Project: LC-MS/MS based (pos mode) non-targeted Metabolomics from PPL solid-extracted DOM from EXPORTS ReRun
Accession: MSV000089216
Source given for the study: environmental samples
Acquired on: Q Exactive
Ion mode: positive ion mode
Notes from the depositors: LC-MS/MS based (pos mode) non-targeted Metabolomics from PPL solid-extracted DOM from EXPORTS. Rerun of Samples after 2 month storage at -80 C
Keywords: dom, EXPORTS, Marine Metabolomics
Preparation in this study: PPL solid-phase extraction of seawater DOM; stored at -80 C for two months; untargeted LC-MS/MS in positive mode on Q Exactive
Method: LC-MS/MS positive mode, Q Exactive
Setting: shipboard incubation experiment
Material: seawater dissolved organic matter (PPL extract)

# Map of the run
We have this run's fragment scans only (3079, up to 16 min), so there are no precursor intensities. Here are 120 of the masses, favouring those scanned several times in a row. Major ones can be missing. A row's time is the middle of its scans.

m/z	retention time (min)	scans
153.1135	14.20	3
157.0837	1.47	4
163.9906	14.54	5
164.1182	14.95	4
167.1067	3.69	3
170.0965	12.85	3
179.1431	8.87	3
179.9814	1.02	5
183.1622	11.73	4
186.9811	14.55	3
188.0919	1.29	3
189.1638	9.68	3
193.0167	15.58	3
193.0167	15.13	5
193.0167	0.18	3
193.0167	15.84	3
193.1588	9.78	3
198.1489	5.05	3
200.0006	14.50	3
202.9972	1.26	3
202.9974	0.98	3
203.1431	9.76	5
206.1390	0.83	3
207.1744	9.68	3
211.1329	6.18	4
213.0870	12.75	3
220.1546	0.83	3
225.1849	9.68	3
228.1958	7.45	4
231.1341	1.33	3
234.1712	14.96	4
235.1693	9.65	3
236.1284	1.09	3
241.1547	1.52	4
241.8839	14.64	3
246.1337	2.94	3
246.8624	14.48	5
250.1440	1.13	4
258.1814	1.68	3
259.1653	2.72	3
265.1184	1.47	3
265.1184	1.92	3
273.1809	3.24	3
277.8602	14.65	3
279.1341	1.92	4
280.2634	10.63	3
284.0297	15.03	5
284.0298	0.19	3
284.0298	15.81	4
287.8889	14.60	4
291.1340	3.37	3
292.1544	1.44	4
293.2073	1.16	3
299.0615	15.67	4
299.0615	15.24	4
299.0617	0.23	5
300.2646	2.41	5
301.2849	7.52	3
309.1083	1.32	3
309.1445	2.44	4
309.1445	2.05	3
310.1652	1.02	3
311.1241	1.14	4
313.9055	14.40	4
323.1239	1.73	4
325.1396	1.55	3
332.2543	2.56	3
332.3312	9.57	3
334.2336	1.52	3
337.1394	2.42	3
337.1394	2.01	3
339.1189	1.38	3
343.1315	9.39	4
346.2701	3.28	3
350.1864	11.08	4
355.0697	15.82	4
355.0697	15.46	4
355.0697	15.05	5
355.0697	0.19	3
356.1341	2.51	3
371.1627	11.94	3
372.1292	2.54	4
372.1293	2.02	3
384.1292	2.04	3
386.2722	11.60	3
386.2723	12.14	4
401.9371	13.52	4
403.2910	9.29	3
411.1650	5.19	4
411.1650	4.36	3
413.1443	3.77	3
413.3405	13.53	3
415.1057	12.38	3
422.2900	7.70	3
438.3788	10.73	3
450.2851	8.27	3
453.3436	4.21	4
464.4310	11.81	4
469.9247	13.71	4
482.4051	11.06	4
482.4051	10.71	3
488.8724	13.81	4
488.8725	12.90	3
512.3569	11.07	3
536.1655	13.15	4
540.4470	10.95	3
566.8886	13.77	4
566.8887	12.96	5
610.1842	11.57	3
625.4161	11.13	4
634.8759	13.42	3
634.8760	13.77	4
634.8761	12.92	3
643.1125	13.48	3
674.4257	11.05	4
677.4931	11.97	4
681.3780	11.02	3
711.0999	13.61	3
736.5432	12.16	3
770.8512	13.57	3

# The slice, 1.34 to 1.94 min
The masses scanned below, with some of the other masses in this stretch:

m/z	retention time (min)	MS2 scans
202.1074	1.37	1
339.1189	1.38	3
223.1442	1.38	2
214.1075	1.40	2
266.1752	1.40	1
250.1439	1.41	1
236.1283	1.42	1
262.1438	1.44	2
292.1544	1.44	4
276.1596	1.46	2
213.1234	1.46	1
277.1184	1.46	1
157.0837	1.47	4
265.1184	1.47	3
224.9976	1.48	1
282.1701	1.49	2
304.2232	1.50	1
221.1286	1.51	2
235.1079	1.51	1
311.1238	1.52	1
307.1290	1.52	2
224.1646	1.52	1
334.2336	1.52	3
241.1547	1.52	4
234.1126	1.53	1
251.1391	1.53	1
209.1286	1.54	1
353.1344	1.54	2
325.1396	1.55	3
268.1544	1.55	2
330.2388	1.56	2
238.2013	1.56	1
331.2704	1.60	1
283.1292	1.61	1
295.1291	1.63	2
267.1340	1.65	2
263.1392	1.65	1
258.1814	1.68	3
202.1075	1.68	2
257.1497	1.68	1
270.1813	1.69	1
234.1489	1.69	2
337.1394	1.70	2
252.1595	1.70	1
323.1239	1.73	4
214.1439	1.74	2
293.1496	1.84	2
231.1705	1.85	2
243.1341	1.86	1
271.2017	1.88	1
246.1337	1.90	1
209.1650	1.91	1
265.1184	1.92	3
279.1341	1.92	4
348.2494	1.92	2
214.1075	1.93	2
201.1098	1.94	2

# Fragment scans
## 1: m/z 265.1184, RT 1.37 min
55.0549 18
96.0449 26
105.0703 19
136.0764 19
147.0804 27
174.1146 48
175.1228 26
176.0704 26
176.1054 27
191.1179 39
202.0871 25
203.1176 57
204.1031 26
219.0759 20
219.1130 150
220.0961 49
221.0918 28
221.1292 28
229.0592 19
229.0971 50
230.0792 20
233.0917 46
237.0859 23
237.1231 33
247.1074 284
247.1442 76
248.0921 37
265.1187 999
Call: Fragment formulas: 247.1074 C13H15N2O3+, 229.0971 C13H13N2O2+, 219.1130 C12H15N2O2+, 203.1176 C12H15N2O+. The ion is C13H17N2O4+. Estimated probability 1.00.

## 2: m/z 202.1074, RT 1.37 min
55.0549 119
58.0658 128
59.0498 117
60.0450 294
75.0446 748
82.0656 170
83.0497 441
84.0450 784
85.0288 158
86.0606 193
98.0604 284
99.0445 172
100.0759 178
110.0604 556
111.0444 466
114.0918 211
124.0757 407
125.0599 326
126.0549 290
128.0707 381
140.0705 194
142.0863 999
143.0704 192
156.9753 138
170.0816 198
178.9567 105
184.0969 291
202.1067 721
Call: The ion is C9H16NO4+. Estimated probability 1.00.

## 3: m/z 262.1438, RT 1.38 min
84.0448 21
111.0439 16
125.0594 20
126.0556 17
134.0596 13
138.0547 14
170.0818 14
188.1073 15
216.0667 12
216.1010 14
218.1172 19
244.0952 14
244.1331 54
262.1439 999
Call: Peaks explained: 244.1331 C15H18NO2+, 218.1172 C13H16NO2+, 125.0594 C7H9O2+, 84.0448 C4H6NO+. The ion is C15H20NO3+. Estimated probability 0.98.
Candidates for C15H19NO3 [M+H]+, with the chance of each: ethyl 1-benzyl-4-oxopiperidine-3-carboxylate, CCOC(=O)C1CN(Cc2ccccc2)CCC1=O 0.14; other 0.86

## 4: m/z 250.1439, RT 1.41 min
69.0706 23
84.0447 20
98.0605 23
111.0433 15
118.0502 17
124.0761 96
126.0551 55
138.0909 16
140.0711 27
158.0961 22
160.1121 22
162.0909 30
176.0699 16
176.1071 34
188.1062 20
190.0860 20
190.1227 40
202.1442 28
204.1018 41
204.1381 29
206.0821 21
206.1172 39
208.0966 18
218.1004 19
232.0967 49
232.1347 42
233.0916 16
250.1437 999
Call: The ion is C14H20NO3+. Estimated probability 0.98.

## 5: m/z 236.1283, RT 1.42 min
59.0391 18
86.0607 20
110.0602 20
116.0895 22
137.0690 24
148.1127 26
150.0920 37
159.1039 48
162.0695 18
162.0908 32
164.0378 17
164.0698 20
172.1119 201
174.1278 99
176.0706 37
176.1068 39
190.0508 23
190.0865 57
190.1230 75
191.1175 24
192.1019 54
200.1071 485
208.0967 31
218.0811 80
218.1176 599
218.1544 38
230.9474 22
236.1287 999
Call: Assigned product ions: 218.1176 C13H16NO2+, 200.1071 C13H14NO+. C13H18NO3+; most likely C13H17NO3 as [M+H]+. No structure assigned. Estimated probability 0.92.
Candidates for C13H17NO3 [M+H]+, with the chance of each: Virosine B, O=C1C=C2CC3C(O)CC2(O1)C1CCCCN31 0.08; O=C1C=C2CC(O)C3CC2(O1)C1CCCCN31 0.04; other 0.88

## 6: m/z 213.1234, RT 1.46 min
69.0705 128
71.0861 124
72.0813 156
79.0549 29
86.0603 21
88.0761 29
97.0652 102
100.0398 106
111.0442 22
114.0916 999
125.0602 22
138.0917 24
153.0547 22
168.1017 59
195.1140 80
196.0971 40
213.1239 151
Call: The ion is C10H17N2O3+. Estimated probability 1.00.

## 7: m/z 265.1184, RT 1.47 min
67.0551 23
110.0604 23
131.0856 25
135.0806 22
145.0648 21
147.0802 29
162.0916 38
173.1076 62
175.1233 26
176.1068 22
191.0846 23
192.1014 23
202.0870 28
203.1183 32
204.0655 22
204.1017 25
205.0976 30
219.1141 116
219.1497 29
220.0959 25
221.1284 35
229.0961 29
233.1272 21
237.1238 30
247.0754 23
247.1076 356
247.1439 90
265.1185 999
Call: The ion is C13H17N2O4+. Estimated probability 0.99.

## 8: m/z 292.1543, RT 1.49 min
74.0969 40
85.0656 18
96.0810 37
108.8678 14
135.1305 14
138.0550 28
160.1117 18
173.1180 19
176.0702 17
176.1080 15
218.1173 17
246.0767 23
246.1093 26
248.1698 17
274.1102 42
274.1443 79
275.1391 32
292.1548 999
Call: The ion is C16H22NO4+. Estimated probability 0.94.

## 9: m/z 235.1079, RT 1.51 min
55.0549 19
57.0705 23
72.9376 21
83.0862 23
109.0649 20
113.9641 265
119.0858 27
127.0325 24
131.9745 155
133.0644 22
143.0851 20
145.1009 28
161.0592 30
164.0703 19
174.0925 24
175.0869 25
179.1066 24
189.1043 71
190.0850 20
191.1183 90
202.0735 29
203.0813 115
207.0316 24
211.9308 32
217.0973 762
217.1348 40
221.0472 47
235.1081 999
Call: Peaks explained: 217.0973 C12H13N2O2+, 203.0813 C11H11N2O2+, 191.1183 C11H15N2O+. The ion is C12H15N2O3+. Estimated probability 0.95.

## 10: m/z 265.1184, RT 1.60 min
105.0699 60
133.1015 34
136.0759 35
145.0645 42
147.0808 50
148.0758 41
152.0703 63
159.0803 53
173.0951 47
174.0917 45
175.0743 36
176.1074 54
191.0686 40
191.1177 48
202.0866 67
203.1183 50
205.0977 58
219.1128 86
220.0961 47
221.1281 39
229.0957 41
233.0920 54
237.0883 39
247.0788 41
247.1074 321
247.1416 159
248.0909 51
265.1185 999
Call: The ion is C13H17N2O4+. Estimated probability 0.97.

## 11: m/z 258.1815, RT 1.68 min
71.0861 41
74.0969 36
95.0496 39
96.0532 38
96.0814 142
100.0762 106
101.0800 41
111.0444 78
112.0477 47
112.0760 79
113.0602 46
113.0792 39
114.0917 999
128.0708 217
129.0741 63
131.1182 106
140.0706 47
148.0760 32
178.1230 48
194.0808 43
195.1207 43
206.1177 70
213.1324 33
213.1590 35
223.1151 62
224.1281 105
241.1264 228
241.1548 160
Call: Assigned product ions: 128.0708 C6H10NO2+, 114.0917 C6H12NO+. The ion is C12H24N3O3+. Estimated probability 0.99.

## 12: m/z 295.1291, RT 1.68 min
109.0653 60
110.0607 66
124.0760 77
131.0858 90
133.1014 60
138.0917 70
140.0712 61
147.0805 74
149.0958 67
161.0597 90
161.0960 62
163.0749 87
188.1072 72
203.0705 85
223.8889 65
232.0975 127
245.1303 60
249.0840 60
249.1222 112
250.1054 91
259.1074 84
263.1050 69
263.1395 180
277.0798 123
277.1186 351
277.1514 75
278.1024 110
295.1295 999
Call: Assigned ions: 278.1024 C14H16NO5+, 277.1186 C14H17N2O4+, 232.0975 C13H14NO3+, 161.0597 C10H9O2+. The ion is C14H19N2O5+. Estimated probability 0.98.

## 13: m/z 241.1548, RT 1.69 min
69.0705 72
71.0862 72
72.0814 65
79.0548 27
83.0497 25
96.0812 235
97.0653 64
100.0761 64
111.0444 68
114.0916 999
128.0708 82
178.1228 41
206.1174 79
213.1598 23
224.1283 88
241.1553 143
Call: Peaks explained: 224.1283 C12H18NO3+, 128.0708 C6H10NO2+, 114.0916 C6H12NO+, 96.0812 C6H10N+. The ion is C12H21N2O3+. Estimated probability 1.00.

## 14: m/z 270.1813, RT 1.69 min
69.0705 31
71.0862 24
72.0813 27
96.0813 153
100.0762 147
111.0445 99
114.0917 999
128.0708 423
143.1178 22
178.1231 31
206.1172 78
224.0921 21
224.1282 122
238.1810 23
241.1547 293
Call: The ion is C13H24N3O3+. Another ion of the same compound would help confirm this. Estimated probability 0.97.

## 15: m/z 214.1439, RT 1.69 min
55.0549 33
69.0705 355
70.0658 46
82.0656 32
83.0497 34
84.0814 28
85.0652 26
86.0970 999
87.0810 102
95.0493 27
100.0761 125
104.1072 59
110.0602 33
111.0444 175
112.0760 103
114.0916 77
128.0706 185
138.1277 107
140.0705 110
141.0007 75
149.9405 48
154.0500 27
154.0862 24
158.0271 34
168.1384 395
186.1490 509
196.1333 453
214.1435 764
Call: Assigned product ions: 196.1333 C11H18NO2+, 186.1490 C10H20NO2+, 168.1384 C10H18NO+, 128.0706 C6H10NO2+, 86.0970 C5H12N+, 69.0705 C5H9+. The ion is C11H20NO3+. Estimated probability 1.00.

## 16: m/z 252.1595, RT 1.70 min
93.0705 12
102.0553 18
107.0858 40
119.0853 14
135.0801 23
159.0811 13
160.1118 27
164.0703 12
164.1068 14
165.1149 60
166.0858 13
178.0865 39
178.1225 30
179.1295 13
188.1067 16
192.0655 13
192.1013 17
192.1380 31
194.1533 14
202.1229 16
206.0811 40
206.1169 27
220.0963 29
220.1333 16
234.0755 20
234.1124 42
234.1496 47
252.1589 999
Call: The ion is C14H22NO3+. Estimated probability 0.99.

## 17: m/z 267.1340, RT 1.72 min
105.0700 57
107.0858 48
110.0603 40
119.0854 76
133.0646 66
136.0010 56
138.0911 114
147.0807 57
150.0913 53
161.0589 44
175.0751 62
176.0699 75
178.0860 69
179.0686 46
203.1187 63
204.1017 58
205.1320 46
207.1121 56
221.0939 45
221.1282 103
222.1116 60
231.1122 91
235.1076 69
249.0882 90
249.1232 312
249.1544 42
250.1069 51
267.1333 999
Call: The ion is C13H19N2O4+. Estimated probability 0.95.

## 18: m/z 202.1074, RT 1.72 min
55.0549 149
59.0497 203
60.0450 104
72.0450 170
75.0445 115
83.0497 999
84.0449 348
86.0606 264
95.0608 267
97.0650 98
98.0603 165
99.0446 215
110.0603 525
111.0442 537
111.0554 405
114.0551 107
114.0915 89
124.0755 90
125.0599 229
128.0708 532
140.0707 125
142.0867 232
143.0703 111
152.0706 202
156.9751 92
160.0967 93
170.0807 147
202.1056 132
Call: Assigned product ions: 128.0708 C6H10NO2+, 111.0442 C6H7O2+, 83.0497 C5H7O+. The ion is C9H16NO4+. Estimated probability 1.00.

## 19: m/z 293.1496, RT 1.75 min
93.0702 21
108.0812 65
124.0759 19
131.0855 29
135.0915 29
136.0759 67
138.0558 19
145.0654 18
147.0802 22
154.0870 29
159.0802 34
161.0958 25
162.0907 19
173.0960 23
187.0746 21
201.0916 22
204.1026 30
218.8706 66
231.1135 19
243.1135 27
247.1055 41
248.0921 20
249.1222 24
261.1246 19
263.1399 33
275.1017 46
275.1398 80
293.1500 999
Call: Fragment formulas: 275.1398 C15H19N2O3+, 136.0759 C8H10NO+. The ion is C15H21N2O4+. Estimated probability 0.94.

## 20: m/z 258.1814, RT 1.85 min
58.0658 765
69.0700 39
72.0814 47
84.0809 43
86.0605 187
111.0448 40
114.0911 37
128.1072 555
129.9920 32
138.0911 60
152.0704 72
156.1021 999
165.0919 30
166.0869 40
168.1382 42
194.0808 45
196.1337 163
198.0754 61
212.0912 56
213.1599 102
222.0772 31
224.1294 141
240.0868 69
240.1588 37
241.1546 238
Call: Assigned ions: 241.1546 C12H21N2O3+, 196.1337 C11H18NO2+, 156.1021 C8H14NO2+, 128.1072 C7H14NO+, 86.0605 C4H8NO+, 58.0658 C3H8N+. The ion is C12H24N3O3+. Estimated probability 0.99. Likely class: Carboxylic acids and derivatives.

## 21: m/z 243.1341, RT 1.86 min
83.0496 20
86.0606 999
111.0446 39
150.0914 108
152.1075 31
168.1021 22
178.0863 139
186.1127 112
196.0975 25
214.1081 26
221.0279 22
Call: The ion is C11H19N2O4+. Estimated probability 0.99. Likely class: Carboxylic acids and derivatives.

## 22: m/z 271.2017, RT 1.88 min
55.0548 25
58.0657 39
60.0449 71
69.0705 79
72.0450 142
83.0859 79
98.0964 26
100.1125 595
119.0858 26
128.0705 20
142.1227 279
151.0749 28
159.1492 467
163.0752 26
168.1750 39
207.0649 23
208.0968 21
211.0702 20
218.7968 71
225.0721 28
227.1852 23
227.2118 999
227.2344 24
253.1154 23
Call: Losses from the precursor: CO2 to 227.2118. Fragment formulas: 227.2118 C13H27N2O+, 159.1492 C8H19N2O+, 142.1227 C8H16NO+, 100.1125 C6H14N+. C14H27N2O3+; most likely C14H26N2O3 as [M+H]+. No structure assigned. Estimated probability 0.85. Likely class: Carboxylic acids and derivatives.

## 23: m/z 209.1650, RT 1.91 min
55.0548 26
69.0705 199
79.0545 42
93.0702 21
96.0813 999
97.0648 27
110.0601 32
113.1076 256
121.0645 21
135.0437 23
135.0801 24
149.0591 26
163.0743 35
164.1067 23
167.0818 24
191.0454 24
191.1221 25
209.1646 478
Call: Fragments: 113.1076 C6H13N2+, 96.0813 C6H10N+, 79.0545 C6H7+, 69.0705 C5H9+. The ion is C12H21N2O+. Estimated probability 0.99.

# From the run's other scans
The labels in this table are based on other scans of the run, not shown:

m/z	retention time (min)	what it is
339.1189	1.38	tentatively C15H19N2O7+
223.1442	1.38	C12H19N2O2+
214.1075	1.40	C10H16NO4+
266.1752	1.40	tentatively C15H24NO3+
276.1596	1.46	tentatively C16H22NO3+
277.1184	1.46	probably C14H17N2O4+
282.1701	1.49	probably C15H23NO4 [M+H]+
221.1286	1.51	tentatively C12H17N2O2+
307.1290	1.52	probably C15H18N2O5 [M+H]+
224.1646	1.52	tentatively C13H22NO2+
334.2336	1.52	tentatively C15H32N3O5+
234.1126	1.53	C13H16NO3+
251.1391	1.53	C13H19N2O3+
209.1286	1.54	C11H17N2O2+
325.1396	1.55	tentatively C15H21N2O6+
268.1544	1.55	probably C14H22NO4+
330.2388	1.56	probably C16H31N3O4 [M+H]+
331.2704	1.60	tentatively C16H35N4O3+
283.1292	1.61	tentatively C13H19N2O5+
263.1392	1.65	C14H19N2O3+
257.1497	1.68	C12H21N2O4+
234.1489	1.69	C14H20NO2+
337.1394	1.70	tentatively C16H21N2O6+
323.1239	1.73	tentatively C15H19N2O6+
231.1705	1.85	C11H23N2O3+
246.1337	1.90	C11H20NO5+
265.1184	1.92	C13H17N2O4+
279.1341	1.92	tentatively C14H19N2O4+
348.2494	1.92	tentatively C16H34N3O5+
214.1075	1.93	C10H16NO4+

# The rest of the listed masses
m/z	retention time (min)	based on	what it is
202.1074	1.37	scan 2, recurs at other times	C9H16NO4+ (perhaps background, or a peak's tail)
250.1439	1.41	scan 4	C14H20NO3+
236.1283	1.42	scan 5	probably C13H17NO3 [M+H]+
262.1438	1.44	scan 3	C15H20NO3+
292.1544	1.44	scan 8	C16H22NO4+
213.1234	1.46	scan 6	C10H17N2O3+
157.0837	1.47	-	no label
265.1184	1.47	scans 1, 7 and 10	C13H17N2O4+
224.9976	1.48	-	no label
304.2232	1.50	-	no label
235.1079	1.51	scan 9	C12H15N2O3+
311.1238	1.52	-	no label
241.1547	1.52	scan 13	C12H21N2O3+
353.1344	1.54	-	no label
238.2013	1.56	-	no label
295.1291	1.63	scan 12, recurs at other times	C14H19N2O5+ (perhaps background, or a peak's tail)
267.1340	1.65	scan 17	C13H19N2O4+
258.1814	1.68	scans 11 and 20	C12H24N3O3+
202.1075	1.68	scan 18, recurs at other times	C9H16NO4+ (perhaps background, or a peak's tail)
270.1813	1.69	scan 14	probably C13H24N3O3+
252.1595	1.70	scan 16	C14H22NO3+
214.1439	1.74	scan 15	C11H20NO3+
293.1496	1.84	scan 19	C15H21N2O4+
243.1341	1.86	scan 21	C11H19N2O4+
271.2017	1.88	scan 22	probably C14H26N2O3 [M+H]+
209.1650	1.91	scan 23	C12H21N2O+
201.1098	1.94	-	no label